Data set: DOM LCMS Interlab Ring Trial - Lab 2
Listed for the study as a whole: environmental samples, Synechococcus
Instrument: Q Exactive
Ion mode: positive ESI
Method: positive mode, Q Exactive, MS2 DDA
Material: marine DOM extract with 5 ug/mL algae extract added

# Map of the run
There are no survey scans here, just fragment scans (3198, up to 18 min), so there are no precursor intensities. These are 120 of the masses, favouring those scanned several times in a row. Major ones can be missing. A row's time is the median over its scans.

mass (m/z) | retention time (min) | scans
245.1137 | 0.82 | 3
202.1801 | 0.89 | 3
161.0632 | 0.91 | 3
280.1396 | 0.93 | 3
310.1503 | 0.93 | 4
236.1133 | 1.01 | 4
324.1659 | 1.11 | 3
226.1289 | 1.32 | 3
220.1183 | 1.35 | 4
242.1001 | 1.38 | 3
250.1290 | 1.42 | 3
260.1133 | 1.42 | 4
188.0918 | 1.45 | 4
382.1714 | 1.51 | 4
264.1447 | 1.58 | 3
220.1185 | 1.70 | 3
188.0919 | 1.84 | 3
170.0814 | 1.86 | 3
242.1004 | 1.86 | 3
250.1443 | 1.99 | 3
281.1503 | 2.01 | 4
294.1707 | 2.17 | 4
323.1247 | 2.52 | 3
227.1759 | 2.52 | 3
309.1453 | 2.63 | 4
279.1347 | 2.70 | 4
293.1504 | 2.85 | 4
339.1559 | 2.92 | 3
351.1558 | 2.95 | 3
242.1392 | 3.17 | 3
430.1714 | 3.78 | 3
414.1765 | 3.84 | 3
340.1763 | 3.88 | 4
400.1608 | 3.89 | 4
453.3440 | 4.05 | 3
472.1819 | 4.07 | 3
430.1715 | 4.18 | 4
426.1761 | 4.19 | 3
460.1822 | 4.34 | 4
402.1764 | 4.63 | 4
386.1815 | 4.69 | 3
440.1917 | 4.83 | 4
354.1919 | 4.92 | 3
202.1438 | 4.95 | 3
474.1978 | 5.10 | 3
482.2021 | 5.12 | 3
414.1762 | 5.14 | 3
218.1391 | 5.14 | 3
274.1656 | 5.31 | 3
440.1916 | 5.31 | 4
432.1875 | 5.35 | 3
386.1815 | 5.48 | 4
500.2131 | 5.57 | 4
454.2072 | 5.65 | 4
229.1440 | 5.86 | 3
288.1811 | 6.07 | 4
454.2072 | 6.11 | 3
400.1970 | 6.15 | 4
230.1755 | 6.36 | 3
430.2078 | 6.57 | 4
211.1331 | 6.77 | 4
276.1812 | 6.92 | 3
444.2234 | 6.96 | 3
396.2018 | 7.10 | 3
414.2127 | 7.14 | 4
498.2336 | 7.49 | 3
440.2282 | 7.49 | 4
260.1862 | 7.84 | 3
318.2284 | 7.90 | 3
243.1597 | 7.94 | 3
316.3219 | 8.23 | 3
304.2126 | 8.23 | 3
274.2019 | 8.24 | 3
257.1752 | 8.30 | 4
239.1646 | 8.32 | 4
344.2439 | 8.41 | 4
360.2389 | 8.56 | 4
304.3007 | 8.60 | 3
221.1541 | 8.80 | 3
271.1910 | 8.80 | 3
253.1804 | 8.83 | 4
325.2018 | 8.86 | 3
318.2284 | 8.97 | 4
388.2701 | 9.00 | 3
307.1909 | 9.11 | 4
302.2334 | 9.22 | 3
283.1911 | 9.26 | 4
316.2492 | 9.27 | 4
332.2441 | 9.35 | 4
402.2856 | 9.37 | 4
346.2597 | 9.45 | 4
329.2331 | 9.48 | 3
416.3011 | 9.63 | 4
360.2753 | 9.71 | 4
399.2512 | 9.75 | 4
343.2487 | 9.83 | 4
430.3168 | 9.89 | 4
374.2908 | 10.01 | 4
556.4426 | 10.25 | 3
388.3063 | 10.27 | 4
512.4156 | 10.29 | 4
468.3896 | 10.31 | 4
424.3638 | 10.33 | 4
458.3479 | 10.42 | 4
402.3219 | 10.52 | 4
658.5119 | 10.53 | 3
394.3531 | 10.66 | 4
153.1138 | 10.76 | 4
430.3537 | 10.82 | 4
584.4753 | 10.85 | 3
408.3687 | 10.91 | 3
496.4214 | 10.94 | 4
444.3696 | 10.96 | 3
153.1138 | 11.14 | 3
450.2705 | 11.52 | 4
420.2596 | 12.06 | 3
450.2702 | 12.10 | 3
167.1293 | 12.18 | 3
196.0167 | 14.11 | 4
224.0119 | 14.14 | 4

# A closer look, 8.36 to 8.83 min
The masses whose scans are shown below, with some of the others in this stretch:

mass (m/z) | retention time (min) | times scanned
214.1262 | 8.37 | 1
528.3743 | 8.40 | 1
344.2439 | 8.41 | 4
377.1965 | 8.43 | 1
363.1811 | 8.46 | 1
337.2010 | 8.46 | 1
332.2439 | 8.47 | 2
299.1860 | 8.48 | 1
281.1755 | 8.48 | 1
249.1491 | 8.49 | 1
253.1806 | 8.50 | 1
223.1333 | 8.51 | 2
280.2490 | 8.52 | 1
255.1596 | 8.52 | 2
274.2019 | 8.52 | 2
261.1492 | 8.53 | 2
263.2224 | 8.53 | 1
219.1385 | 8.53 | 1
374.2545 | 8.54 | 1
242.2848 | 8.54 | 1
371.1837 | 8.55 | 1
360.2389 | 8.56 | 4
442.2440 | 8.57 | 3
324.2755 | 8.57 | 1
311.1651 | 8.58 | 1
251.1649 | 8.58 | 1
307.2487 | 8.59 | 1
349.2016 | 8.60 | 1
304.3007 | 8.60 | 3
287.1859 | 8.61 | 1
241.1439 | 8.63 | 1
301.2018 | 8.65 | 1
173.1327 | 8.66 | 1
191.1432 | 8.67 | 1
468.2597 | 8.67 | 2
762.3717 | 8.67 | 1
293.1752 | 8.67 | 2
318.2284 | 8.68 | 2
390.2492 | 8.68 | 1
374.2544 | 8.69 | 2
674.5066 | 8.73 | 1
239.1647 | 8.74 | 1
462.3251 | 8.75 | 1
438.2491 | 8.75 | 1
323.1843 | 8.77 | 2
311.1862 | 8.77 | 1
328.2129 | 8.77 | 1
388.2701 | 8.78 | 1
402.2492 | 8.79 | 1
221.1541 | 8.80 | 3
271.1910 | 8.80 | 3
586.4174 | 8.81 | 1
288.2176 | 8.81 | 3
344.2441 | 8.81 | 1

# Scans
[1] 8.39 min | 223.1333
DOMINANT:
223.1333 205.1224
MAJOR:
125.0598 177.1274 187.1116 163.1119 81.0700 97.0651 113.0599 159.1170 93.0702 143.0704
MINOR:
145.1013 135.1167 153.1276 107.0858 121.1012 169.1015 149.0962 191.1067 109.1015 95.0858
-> Composition C13H19O3+; not identified further. (p = 1.00).
Fragment ions:
- 81.0700 = C6H9+ (C7H10O3 lost)
- 93.0702 = C7H9+ (C6H10O3 lost)
- 95.0858 = C7H11+ (C6H8O3 lost)
- 97.0651 = C6H9O+ (C7H10O2 lost)
- 107.0858 = C8H11+ (C5H8O3 lost)
- 109.1015 = C8H13+ (C5H6O3 lost)
- 113.0599 = C6H9O2+ (C7H10O lost)
- 121.1012 = C9H13+ (C4H6O3 lost)
- 125.0598 = C7H9O2+ (C6H10O lost)
- 135.1167 = C10H15+ (C3H4O3 lost)
- 143.0704 = C7H11O3+ (C6H8 lost)
- 145.1013 = C11H13+ (C2H6O3 lost)
- 149.0962 = C10H13O+ (C3H6O2 lost)
- 153.1276 = C10H17O+ (C3H2O2 lost)
- 159.1170 = C12H15+ (CH2O2 + H2O lost)
- 163.1119 = C11H15O+ (C2H4O2 lost)
- 169.1015 = C13H13+ (3 H2O lost)
- 177.1274 = C12H17O+ (CH2O2 lost)
- 187.1116 = C13H15O+ (2 H2O lost)
- 191.1067 = C12H15O2+ (CH4O lost)
- 205.1224 = C13H17O2+ (H2O lost)
- 223.1333 = precursor

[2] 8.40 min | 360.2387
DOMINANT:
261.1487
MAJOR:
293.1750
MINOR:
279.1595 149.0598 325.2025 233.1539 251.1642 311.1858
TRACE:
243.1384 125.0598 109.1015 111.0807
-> Likely formula C18H30O6 ([M+NH4]+, ion C18H34NO6+). (p = 0.98).
Fragment ions:
- 149.0598 = C9H9O2+
- 233.1539 = C15H21O2+
- 251.1642 = C15H23O3+
- 261.1487 = C16H21O3+
- 279.1595 = C16H23O4+
- 293.1750 = C17H25O4+
- 311.1858 = C17H27O5+
- 325.2025 = C18H29O5+ (H2O + NH3 lost)

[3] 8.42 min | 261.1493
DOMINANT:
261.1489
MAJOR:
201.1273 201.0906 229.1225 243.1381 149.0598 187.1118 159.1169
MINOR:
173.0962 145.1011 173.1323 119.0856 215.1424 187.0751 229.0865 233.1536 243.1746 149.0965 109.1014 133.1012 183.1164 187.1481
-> Composition C16H21O3+; not identified further. (p = 1.00).
Fragment ions:
- 109.1014 = C8H13+ (C8H8O3 lost)
- 119.0856 = C9H11+ (C7H10O3 lost)
- 133.1012 = C10H13+ (C6H8O3 lost)
- 145.1011 = C11H13+ (C5H8O3 lost)
- 149.0598 = C9H9O2+ (C7H12O lost)
- 149.0965 = C10H13O+ (C6H8O2 lost)
- 159.1169 = C12H15+ (C4H6O3 lost)
- 173.0962 = C12H13O+ (C4H8O2 lost)
- 173.1323 = C13H17+ (C3H4O3 lost)
- 183.1164 = C14H15+ (C2H6O3 lost)
- 187.0751 = C12H11O2+ (C4H10O lost)
- 187.1118 = C13H15O+ (C3H6O2 lost)
- 187.1481 = C14H19+ (C2H2O3 lost)
- 201.0906 = C13H13O2+ (C3H8O lost)
- 201.1273 = C14H17O+ (C2H4O2 lost)
- 215.1424 = C15H19O+ (CH2O2 lost)
- 229.1225 = C15H17O2+ (CH4O lost)
- 233.1536 = C15H21O2+ (CO lost)
- 243.1381 = C16H19O2+ (H2O lost)
- 261.1489 = precursor

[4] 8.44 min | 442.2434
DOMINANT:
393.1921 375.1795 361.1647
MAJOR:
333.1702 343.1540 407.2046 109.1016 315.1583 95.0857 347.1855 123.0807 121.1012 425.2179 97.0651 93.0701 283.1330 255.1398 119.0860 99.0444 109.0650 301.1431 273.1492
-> Likely formula C22H32O8 ([M+NH4]+, ion C22H36NO8+). (p = 0.97).
Fragment ions:
- 93.0701 = C7H9+
- 95.0857 = C7H11+
- 97.0651 = C6H9O+
- 99.0444 = C5H7O2+
- 109.0650 = C7H9O+
- 109.1016 = C8H13+
- 119.0860 = C9H11+
- 121.1012 = C9H13+
- 315.1583 = C19H23O4+
- 333.1702 = C19H25O5+
- 343.1540 = C20H23O5+
- 347.1855 = C20H27O5+
- 361.1647 = C20H25O6+
- 375.1795 = C21H27O6+
- 393.1921 = C21H29O7+
- 425.2179 = C22H33O8+ (NH3 lost)

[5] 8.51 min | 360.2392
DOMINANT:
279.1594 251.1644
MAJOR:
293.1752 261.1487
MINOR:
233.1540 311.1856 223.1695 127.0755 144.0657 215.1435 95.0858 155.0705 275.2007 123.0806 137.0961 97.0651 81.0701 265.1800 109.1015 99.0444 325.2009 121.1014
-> Likely formula C18H30O6 ([M+NH4]+, ion C18H34NO6+). (p = 0.97).
Fragment ions:
- 81.0701 = C6H9+
- 95.0858 = C7H11+
- 97.0651 = C6H9O+
- 99.0444 = C5H7O2+
- 109.1015 = C8H13+
- 121.1014 = C9H13+
- 127.0755 = C7H11O2+
- 137.0961 = C9H13O+
- 155.0705 = C8H11O3+
- 215.1435 = C15H19O+
- 223.1695 = C14H23O2+ (C4H11NO4 lost)
- 233.1540 = C15H21O2+
- 251.1644 = C15H23O3+
- 261.1487 = C16H21O3+
- 265.1800 = C16H25O3+
- 279.1594 = C16H23O4+
- 293.1752 = C17H25O4+
- 311.1856 = C17H27O5+
- 325.2009 = C18H29O5+ (H2O + NH3 lost)

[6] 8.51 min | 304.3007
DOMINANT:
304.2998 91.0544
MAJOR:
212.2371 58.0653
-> Composition C21H38N+; not identified further. (p = 1.00).
Fragment ions:
- 58.0653 = C3H8N+
- 91.0544 = C7H7+
- 212.2371 = C14H30N+ (C7H8 lost)
- 304.2998 = precursor

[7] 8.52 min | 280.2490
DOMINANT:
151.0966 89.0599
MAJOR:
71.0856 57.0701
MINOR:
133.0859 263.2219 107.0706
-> Likely formula C14H30O4 ([M+NH4]+, ion C14H34NO4+). (p = 0.98).
Ranked candidates for C14H30O4 [M+NH4]+:
- 2-[2-(2-octoxyethoxy)ethoxy]ethanol, CCCCCCCCOCCOCCOCCO: 0.43
- other: 0.57
Fragment ions:
- 57.0701 = C4H9+
- 71.0856 = C5H11+
- 107.0706 = C4H11O3+ (C10H23NO lost)
- 151.0966 = C6H15O4+ (C8H19N lost)
- 263.2219 = C14H31O4+ (NH3 lost)

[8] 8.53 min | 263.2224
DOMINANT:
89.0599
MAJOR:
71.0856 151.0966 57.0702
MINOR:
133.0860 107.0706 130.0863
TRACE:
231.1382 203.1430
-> Elutes with scan 7, and the two masses fit one molecule, C14H30O4, as [M+NH4]+ there and [M+H]+ here. [M+H]+ of C14H30O4; best candidate, uncertain: 2-[2-(2-octoxyethoxy)ethoxy]ethanol, CCCCCCCCOCCOCCOCCO. (p = 0.70). Likely class: Organooxygen compounds.
Ranked candidates for C14H30O4 [M+H]+:
- 2-[2-(2-octoxyethoxy)ethoxy]ethanol, CCCCCCCCOCCOCCOCCO: 0.70
- 2-[2-[2-(2-ethylhexoxy)ethoxy]ethoxy]ethanol, CCCCC(CC)COCCOCCOCCO: 0.04
- other: 0.26
Fragment ions:
- 57.0702 = C4H9+
- 71.0856 = C5H11+ (C9H20O4 lost)
- 107.0706 = C4H11O3+ (C10H20O lost)
- 151.0966 = C6H15O4+ (C8H16 lost)

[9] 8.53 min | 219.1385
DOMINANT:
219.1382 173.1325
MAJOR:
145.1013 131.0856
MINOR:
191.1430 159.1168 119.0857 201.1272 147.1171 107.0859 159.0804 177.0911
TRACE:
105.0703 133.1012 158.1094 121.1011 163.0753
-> Composition C14H19O2+; not identified further. May be an in-source fragment. (p = 1.00).
Fragment ions:
- 105.0703 = C8H9+ (C6H10O2 lost)
- 107.0859 = C8H11+ (C6H8O2 lost)
- 119.0857 = C9H11+ (C5H8O2 lost)
- 131.0856 = C10H11+ (C4H8O2 lost)
- 133.1012 = C10H13+ (C4H6O2 lost)
- 145.1013 = C11H13+ (C3H6O2 lost)
- 147.1171 = C11H15+ (C3H4O2 lost)
- 159.0804 = C11H11O+ (C3H8O lost)
- 159.1168 = C12H15+ (C2H4O2 lost)
- 173.1325 = C13H17+ (CH2O2 lost)
- 177.0911 = C11H13O2+ (C3H6 lost)
- 191.1430 = C13H19O+ (CO lost)
- 201.1272 = C14H17O+ (H2O lost)
- 219.1382 = precursor

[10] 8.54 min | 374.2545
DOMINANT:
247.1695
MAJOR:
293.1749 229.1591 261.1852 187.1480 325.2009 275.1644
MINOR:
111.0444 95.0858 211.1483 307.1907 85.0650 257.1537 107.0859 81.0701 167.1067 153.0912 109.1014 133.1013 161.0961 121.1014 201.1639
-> Likely formula C19H32O6 ([M+NH4]+, ion C19H36NO6+). (p = 0.99).
Fragment ions:
- 81.0701 = C6H9+
- 85.0650 = C5H9O+
- 95.0858 = C7H11+
- 107.0859 = C8H11+
- 109.1014 = C8H13+
- 111.0444 = C6H7O2+
- 121.1014 = C9H13+
- 133.1013 = C10H13+
- 153.0912 = C9H13O2+
- 161.0961 = C11H13O+
- 167.1067 = C10H15O2+
- 187.1480 = C14H19+
- 201.1639 = C15H21+
- 211.1483 = C16H19+
- 229.1591 = C16H21O+
- 247.1695 = C16H23O2+
- 257.1537 = C17H21O2+
- 261.1852 = C17H25O2+
- 275.1644 = C17H23O3+
- 293.1749 = C17H25O4+
- 307.1907 = C18H27O4+
- 325.2009 = C18H29O5+

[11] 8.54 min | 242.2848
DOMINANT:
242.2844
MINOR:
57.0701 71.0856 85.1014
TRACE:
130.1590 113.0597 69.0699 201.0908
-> Composition C16H36N+; not identified further. (p = 1.00). Likely class: Organonitrogen compounds.
Fragment ions:
- 57.0701 = C4H9+ (C12H27N lost)
- 69.0699 = C5H9+
- 71.0856 = C5H11+ (C11H25N lost)
- 85.1014 = C6H13+ (C10H23N lost)
- 130.1590 = C8H20N+ (C8H16 lost)
- 242.2844 = precursor

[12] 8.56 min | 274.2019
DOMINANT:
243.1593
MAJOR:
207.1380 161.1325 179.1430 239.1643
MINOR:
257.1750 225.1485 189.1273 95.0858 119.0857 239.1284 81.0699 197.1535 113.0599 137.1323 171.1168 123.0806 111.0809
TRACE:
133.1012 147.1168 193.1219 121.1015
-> Composition C14H28NO4+; not identified further. (p = 1.00).
Fragment ions:
- 81.0699 = C6H9+ (C8H19NO4 lost)
- 95.0858 = C7H11+ (C7H17NO4 lost)
- 111.0809 = C7H11O+ (C7H17NO3 lost)
- 113.0599 = C6H9O2+ (C8H19NO2 lost)
- 119.0857 = C9H11+
- 137.1323 = C10H17+ (C4H11NO4 lost)
- 161.1325 = C12H17+
- 171.1168 = C13H15+
- 179.1430 = C12H19O+
- 189.1273 = C13H17O+
- 197.1535 = C12H21O2+ (C2H7NO2 lost)
- 207.1380 = C13H19O2+
- 225.1485 = C13H21O3+
- 239.1643 = C14H23O3+ (H2O + NH3 lost)
- 243.1593 = C13H23O4+ (CH5N lost)
- 257.1750 = C14H25O4+ (NH3 lost)

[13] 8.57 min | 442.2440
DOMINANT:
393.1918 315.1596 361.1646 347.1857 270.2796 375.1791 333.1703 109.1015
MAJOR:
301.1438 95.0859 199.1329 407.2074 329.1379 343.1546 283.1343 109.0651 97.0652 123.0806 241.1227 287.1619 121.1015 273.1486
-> Likely formula C22H32O8 ([M+NH4]+, ion C22H36NO8+). (p = 0.97).
Fragment ions:
- 95.0859 = C7H11+
- 97.0652 = C6H9O+
- 109.0651 = C7H9O+
- 109.1015 = C8H13+
- 121.1015 = C9H13+
- 199.1329 = C11H19O3+
- 241.1227 = C16H17O2+
- 315.1596 = C19H23O4+
- 329.1379 = C19H21O5+
- 333.1703 = C19H25O5+
- 343.1546 = C20H23O5+
- 347.1857 = C20H27O5+
- 361.1646 = C20H25O6+
- 375.1791 = C21H27O6+
- 393.1918 = C21H29O7+
- 407.2074 = C22H31O7+ (H2O + NH3 lost)

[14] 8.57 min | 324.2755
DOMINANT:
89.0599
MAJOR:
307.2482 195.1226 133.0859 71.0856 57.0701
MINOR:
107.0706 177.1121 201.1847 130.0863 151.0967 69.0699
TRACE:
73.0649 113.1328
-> [M+NH4]+ of C16H34O5; best candidate, uncertain: CCCCCCCCOCCOCCOCCOCCO. (p = 0.69).
Ranked candidates for C16H34O5 [M+NH4]+:
- CCCCCCCCOCCOCCOCCOCCO: 0.69
- other: 0.31
Fragment ions:
- 57.0701 = C4H9+
- 69.0699 = C5H9+
- 71.0856 = C5H11+
- 89.0599 = C4H9O2+
- 107.0706 = C4H11O3+
- 133.0859 = C6H13O3+
- 151.0967 = C6H15O4+ (C10H23NO lost)
- 177.1121 = C8H17O4+
- 195.1226 = C8H19O5+ (C8H19N lost)
- 307.2482 = C16H35O5+ (NH3 lost)

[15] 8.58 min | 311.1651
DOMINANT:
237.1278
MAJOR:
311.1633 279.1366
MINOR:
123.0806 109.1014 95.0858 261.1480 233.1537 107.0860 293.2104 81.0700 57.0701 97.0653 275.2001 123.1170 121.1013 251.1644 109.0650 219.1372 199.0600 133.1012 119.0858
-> Composition C20H23O3+; not identified further. (p = 1.00).
Fragment ions:
- 57.0701 = C4H9+
- 81.0700 = C6H9+
- 95.0858 = C7H11+
- 97.0653 = C6H9O+
- 107.0860 = C8H11+
- 109.0650 = C7H9O+
- 109.1014 = C8H13+
- 119.0858 = C9H11+ (C11H12O3 lost)
- 121.1013 = C9H13+ (C11H10O3 lost)
- 123.1170 = C9H15+ (C11H8O3 lost)
- 133.1012 = C10H13+ (C10H10O3 lost)
- 219.1372 = C14H19O2+ (C6H4O lost)
- 237.1278 = C17H17O+ (C3H6O2 lost)
- 261.1480 = C16H21O3+ (C4H2 lost)
- 311.1633 = precursor

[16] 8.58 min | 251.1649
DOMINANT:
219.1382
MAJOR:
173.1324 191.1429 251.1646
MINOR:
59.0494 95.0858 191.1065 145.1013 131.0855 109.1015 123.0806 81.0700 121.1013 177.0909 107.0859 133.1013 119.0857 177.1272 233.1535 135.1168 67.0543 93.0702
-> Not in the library, but it fragments like Methyl jasmonate (CCC=CCC1C(=O)CCC1CC(=O)OC) offset by +26.0157 = +C2H2. Ion C15H23O3+, neutral C15H22O3. Likely change: C2H2 more (two carbons and a double bond). Treat the relationship as a lead only.
Fragment ions:
- 67.0543 = C5H7+ (C10H16O3 lost)
- 81.0700 = C6H9+ (C9H14O3 lost)
- 93.0702 = C7H9+ (C8H14O3 lost)
- 95.0858 = C7H11+ (C8H12O3 lost)
- 107.0859 = C8H11+ (C7H12O3 lost)
- 109.1015 = C8H13+ (C7H10O3 lost)
- 119.0857 = C9H11+ (C6H12O3 lost)
- 121.1013 = C9H13+ (C6H10O3 lost)
- 131.0855 = C10H11+ (C5H12O3 lost)
- 133.1013 = C10H13+ (C5H10O3 lost)
- 135.1168 = C10H15+ (C5H8O3 lost)
- 145.1013 = C11H13+ (C4H10O3 lost)
- 173.1324 = C13H17+ (C2H6O3 lost)
- 177.0909 = C11H13O2+ (C4H10O lost)
- 177.1272 = C12H17O+ (C3H6O2 lost)
- 191.1065 = C12H15O2+ (C3H8O lost)
- 191.1429 = C13H19O+ (C2H4O2 lost)
- 219.1382 = C14H19O2+ (CH4O lost)
- 233.1535 = C15H21O2+ (H2O lost)
- 251.1646 = precursor

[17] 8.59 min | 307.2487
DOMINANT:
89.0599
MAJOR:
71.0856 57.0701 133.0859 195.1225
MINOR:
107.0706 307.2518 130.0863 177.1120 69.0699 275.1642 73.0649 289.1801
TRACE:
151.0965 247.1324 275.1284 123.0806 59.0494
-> Elutes with scan 14, and together they fit one molecule, C16H34O5, as [M+NH4]+ there and [M+H]+ here. So this ion is probably C16H35O5+.
Fragment ions:
- 57.0701 = C4H9+
- 69.0699 = C5H9+
- 71.0856 = C5H11+
- 73.0649 = C4H9O+
- 89.0599 = C4H9O2+
- 107.0706 = C4H11O3+
- 133.0859 = C6H13O3+ (C10H22O2 lost)
- 151.0965 = C6H15O4+ (C10H20O lost)
- 177.1120 = C8H17O4+ (C8H18O lost)
- 195.1225 = C8H19O5+ (C8H16 lost)
- 307.2518 = precursor

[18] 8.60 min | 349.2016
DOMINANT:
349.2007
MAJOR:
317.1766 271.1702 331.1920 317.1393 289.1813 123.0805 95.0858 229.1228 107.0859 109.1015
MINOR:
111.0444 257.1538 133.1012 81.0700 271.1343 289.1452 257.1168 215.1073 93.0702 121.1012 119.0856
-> Composition C20H29O5+; not identified further. (p = 0.99).
Fragment ions:
- 81.0700 = C6H9+
- 93.0702 = C7H9+
- 95.0858 = C7H11+
- 107.0859 = C8H11+
- 109.1015 = C8H13+
- 111.0444 = C6H7O2+
- 119.0856 = C9H11+
- 121.1012 = C9H13+
- 133.1012 = C10H13+
- 215.1073 = C14H15O2+ (C6H14O3 lost)
- 229.1228 = C15H17O2+ (C5H12O3 lost)
- 257.1538 = C17H21O2+ (C3H8O3 lost)
- 271.1343 = C17H19O3+
- 271.1702 = C18H23O2+ (C2H6O3 lost)
- 289.1813 = C18H25O3+ (C2H4O2 lost)
- 317.1766 = C19H25O4+ (CH4O lost)
- 331.1920 = C20H27O4+ (H2O lost)
- 349.2007 = precursor

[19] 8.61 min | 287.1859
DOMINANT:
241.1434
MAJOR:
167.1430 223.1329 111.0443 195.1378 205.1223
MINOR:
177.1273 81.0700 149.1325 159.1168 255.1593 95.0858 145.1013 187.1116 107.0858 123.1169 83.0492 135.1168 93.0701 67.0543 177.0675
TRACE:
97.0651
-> Likely formula C15H26O5 ([M+H]+, ion C15H27O5+). (p = 0.99).
Fragment ions:
- 67.0543 = C5H7+
- 81.0700 = C6H9+
- 83.0492 = C5H7O+
- 93.0701 = C7H9+ (C8H18O5 lost)
- 95.0858 = C7H11+ (C8H16O5 lost)
- 107.0858 = C8H11+ (C7H16O5 lost)
- 111.0443 = C6H7O2+ (C9H20O3 lost)
- 123.1169 = C9H15+ (C6H12O5 lost)
- 135.1168 = C10H15+ (C5H12O5 lost)
- 145.1013 = C11H13+
- 149.1325 = C11H17+ (C4H10O5 lost)
- 159.1168 = C12H15+
- 167.1430 = C11H19O+ (C4H8O4 lost)
- 177.1273 = C12H17O+
- 187.1116 = C13H15O+
- 195.1378 = C12H19O2+ (C3H8O3 lost)
- 205.1223 = C13H17O2+
- 223.1329 = C13H19O3+
- 241.1434 = C13H21O4+ (C2H6O lost)
- 255.1593 = C14H23O4+ (CH4O lost)

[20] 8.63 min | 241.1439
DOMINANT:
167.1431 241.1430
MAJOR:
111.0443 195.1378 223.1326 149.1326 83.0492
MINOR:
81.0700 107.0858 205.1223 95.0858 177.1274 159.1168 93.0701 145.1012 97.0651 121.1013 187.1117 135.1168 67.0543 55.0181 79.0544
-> Composition C13H21O4+; not identified further. (p = 0.97).
Fragment ions:
- 55.0181 = C3H3O+ (C10H18O3 lost)
- 67.0543 = C5H7+ (C8H14O4 lost)
- 79.0544 = C6H7+ (C7H14O4 lost)
- 81.0700 = C6H9+ (C7H12O4 lost)
- 83.0492 = C5H7O+ (C8H14O3 lost)
- 93.0701 = C7H9+ (C6H12O4 lost)
- 95.0858 = C7H11+ (C6H10O4 lost)
- 97.0651 = C6H9O+ (C7H12O3 lost)
- 107.0858 = C8H11+ (C5H10O4 lost)
- 111.0443 = C6H7O2+ (C7H14O2 lost)
- 121.1013 = C9H13+ (C4H8O4 lost)
- 135.1168 = C10H15+ (C3H6O4 lost)
- 145.1012 = C11H13+
- 149.1326 = C11H17+ (C2H4O4 lost)
- 159.1168 = C12H15+
- 167.1431 = C11H19O+ (C2H2O3 lost)
- 177.1274 = C12H17O+ (CH2O2 + H2O lost)
- 187.1117 = C13H15O+ (3 H2O lost)
- 195.1378 = C12H19O2+ (CH2O2 lost)
- 205.1223 = C13H17O2+ (2 H2O lost)
- 223.1326 = C13H19O3+ (H2O lost)
- 241.1430 = precursor

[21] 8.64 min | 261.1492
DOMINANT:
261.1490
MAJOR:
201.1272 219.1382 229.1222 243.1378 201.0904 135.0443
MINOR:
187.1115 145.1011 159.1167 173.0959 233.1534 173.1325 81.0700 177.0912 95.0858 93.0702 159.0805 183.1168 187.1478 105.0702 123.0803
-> Composition C16H21O3+; not identified further. (p = 1.00).
Fragment ions:
- 81.0700 = C6H9+ (C10H12O3 lost)
- 93.0702 = C7H9+ (C9H12O3 lost)
- 95.0858 = C7H11+ (C9H10O3 lost)
- 105.0702 = C8H9+ (C8H12O3 lost)
- 135.0443 = C8H7O2+ (C8H14O lost)
- 145.1011 = C11H13+ (C5H8O3 lost)
- 159.0805 = C11H11O+ (C5H10O2 lost)
- 159.1167 = C12H15+ (C4H6O3 lost)
- 173.0959 = C12H13O+ (C4H8O2 lost)
- 173.1325 = C13H17+ (C3H4O3 lost)
- 177.0912 = C11H13O2+ (C5H8O lost)
- 183.1168 = C14H15+ (C2H6O3 lost)
- 187.1115 = C13H15O+ (C3H6O2 lost)
- 187.1478 = C14H19+ (C2H2O3 lost)
- 201.0904 = C13H13O2+ (C3H8O lost)
- 201.1272 = C14H17O+ (C2H4O2 lost)
- 219.1382 = C14H19O2+ (C2H2O lost)
- 229.1222 = C15H17O2+ (CH4O lost)
- 233.1534 = C15H21O2+ (CO lost)
- 243.1378 = C16H19O2+ (H2O lost)
- 261.1490 = precursor

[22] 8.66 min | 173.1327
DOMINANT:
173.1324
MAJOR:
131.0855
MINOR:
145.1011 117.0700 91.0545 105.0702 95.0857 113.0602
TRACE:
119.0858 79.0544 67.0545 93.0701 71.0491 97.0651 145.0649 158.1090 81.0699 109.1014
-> Composition C13H17+; not identified further. (p = 0.99).
Ranked candidates for C13H18O [M+H-H2O]+:
- 10-tetracyclo[6.4.0.04,12.05,9]dodec-10-enylmethanol, OCC1=CC2C3CCC2C2CCC3C12: 0.05
- 2,3,4,5,6,7,8,9-octahydro-1H-fluoren-9-ol, OC1C2=C(CCCC2)C2=C1CCCC2: 0.05
- other: 0.90
Fragment ions:
- 67.0545 = C5H7+ (C8H10 lost)
- 79.0544 = C6H7+ (C7H10 lost)
- 81.0699 = C6H9+ (C7H8 lost)
- 91.0545 = C7H7+ (C6H10 lost)
- 93.0701 = C7H9+ (C6H8 lost)
- 95.0857 = C7H11+ (C6H6 lost)
- 105.0702 = C8H9+ (C5H8 lost)
- 117.0700 = C9H9+ (C4H8 lost)
- 119.0858 = C9H11+ (C4H6 lost)
- 131.0855 = C10H11+ (C3H6 lost)
- 145.1011 = C11H13+ (C2H4 lost)
- 173.1324 = precursor

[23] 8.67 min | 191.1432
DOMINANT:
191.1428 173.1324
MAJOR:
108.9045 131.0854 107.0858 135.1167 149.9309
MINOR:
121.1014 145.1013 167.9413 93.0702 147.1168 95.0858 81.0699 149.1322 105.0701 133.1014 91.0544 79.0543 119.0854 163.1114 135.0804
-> Composition C13H19O+; not identified further. (p = 1.00).
Fragment ions:
- 79.0543 = C6H7+ (C7H12O lost)
- 81.0699 = C6H9+ (C7H10O lost)
- 91.0544 = C7H7+ (C6H12O lost)
- 93.0702 = C7H9+ (C6H10O lost)
- 95.0858 = C7H11+ (C6H8O lost)
- 105.0701 = C8H9+ (C5H10O lost)
- 107.0858 = C8H11+ (C5H8O lost)
- 119.0854 = C9H11+ (C4H8O lost)
- 121.1014 = C9H13+ (C4H6O lost)
- 131.0854 = C10H11+ (C3H8O lost)
- 133.1014 = C10H13+ (C3H6O lost)
- 135.0804 = C9H11O+ (C4H8 lost)
- 135.1167 = C10H15+ (C3H4O lost)
- 145.1013 = C11H13+ (C2H6O lost)
- 147.1168 = C11H15+ (C2H4O lost)
- 149.1322 = C11H17+ (C2H2O lost)
- 163.1114 = C11H15O+ (C2H4 lost)
- 173.1324 = C13H17+ (H2O lost)
- 191.1428 = precursor

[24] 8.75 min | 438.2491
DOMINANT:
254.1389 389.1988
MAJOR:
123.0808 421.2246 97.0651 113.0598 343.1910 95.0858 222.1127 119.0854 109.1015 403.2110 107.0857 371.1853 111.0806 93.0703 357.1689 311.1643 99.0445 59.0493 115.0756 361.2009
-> Best ion formula, uncertain: C23H36NO7+. (p = 0.81).
Fragment ions:
- 59.0493 = C3H7O+
- 93.0703 = C7H9+
- 95.0858 = C7H11+
- 97.0651 = C6H9O+
- 99.0445 = C5H7O2+
- 107.0857 = C8H11+
- 109.1015 = C8H13+
- 111.0806 = C7H11O+
- 113.0598 = C6H9O2+
- 115.0756 = C6H11O2+
- 119.0854 = C9H11+
- 222.1127 = C12H16NO3+
- 254.1389 = C13H20NO4+ (C10H16O3 lost)
- 311.1643 = C20H23O3+
- 343.1910 = C21H27O4+
- 357.1689 = C21H25O5+
- 361.2009 = C21H29O5+ (C2H7NO2 lost)
- 371.1853 = C22H27O5+
- 403.2110 = C23H31O6+ (H2O + NH3 lost)

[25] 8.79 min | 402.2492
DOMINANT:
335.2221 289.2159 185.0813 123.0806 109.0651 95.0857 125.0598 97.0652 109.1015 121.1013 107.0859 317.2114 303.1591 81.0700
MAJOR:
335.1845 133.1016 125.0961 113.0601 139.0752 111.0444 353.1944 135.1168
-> Likely formula C20H32O7 ([M+NH4]+, ion C20H36NO7+). (p = 0.94).
Fragment ions:
- 81.0700 = C6H9+
- 95.0857 = C7H11+
- 97.0652 = C6H9O+
- 107.0859 = C8H11+
- 109.0651 = C7H9O+
- 109.1015 = C8H13+
- 111.0444 = C6H7O2+
- 113.0601 = C6H9O2+
- 121.1013 = C9H13+
- 125.0598 = C7H9O2+
- 125.0961 = C8H13O+
- 133.1016 = C10H13+
- 135.1168 = C10H15+
- 139.0752 = C8H11O2+
- 185.0813 = C9H13O4+
- 289.2159 = C19H29O2+
- 303.1591 = C18H23O4+
- 335.1845 = C19H27O5+

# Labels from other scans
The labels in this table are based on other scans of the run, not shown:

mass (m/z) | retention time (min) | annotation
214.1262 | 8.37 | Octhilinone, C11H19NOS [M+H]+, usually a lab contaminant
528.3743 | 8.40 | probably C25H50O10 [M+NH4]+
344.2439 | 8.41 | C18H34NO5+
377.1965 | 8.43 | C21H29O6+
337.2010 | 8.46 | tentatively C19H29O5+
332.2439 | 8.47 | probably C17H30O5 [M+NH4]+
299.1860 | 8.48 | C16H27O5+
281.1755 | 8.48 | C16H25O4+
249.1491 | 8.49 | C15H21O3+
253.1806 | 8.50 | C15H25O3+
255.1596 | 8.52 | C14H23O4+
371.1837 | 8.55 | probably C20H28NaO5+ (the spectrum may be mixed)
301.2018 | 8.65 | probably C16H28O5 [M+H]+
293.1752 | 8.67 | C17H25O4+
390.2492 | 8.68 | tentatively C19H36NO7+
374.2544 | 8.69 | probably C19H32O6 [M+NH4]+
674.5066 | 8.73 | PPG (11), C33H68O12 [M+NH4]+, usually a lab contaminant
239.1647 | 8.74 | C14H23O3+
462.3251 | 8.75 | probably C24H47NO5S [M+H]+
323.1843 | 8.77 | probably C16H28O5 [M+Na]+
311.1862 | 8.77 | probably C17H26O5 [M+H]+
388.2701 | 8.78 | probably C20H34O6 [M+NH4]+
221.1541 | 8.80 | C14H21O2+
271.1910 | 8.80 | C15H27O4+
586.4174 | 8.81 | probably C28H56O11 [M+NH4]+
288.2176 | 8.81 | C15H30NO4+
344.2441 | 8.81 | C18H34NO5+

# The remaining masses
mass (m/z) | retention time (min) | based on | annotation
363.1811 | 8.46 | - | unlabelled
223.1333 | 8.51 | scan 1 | C13H19O3+
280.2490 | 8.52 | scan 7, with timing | probably [M+NH4]+ of the molecule that gives 263.2224 (tentatively 2-[2-(2-octoxyethoxy)ethoxy]ethanol), usually a lab contaminant
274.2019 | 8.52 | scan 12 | C14H28NO4+
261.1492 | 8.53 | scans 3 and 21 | C16H21O3+
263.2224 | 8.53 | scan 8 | tentatively 2-[2-(2-octoxyethoxy)ethoxy]ethanol, C14H30O4 [M+H]+, usually a lab contaminant
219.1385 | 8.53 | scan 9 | C14H19O2+
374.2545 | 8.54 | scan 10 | probably C19H32O6 [M+NH4]+
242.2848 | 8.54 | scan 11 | C16H36N+
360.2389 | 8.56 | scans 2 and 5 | probably C18H30O6 [M+NH4]+
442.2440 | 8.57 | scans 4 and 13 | probably C22H32O8 [M+NH4]+
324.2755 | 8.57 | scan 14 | tentatively CCCCCCCCOCCOCCOCCOCCO, C16H34O5 [M+NH4]+, usually a lab contaminant
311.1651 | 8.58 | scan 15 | C20H23O3+
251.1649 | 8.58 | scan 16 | C15H23O3+
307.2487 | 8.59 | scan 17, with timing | probably [M+H]+ of the molecule that gives 324.2755 (tentatively CCCCCCCCOCCOCCOCCOCCO), usually a lab contaminant
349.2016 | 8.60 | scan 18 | C20H29O5+
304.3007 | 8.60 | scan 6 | C21H38N+
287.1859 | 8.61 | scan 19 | probably C15H26O5 [M+H]+
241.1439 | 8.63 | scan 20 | C13H21O4+
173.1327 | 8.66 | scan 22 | C13H17+
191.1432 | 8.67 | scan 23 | C13H19O+
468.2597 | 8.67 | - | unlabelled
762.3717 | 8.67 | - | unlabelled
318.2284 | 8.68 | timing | probably [M+NH4]+ of the molecule that gives 301.2018 (C16H28O5)
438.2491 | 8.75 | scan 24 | tentatively C23H36NO7+
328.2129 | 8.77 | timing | probably [M+NH4]+ of the molecule that gives 311.1862 (C17H26O5)
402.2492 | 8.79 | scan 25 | probably C20H32O7 [M+NH4]+

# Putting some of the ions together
- At 8.53 min, 2 masses probably come from one molecule, tentatively 2-[2-(2-octoxyethoxy)ethoxy]ethanol (C14H30O4), usually a lab contaminant: 263.2224 [M+H]+ and 280.2490 [M+NH4]+.
- At 8.57 min, 2 masses probably come from one molecule, tentatively CCCCCCCCOCCOCCOCCOCCO (C16H34O5), usually a lab contaminant: 324.2755 [M+NH4]+ and 307.2487 [M+H]+.
- At 8.65 min, 2 masses probably come from one molecule, C16H28O5: 301.2018 [M+H]+ and 318.2284 [M+NH4]+.
- At 8.77 min, 2 masses probably come from one molecule, C17H26O5: 311.1862 [M+H]+ and 328.2129 [M+NH4]+.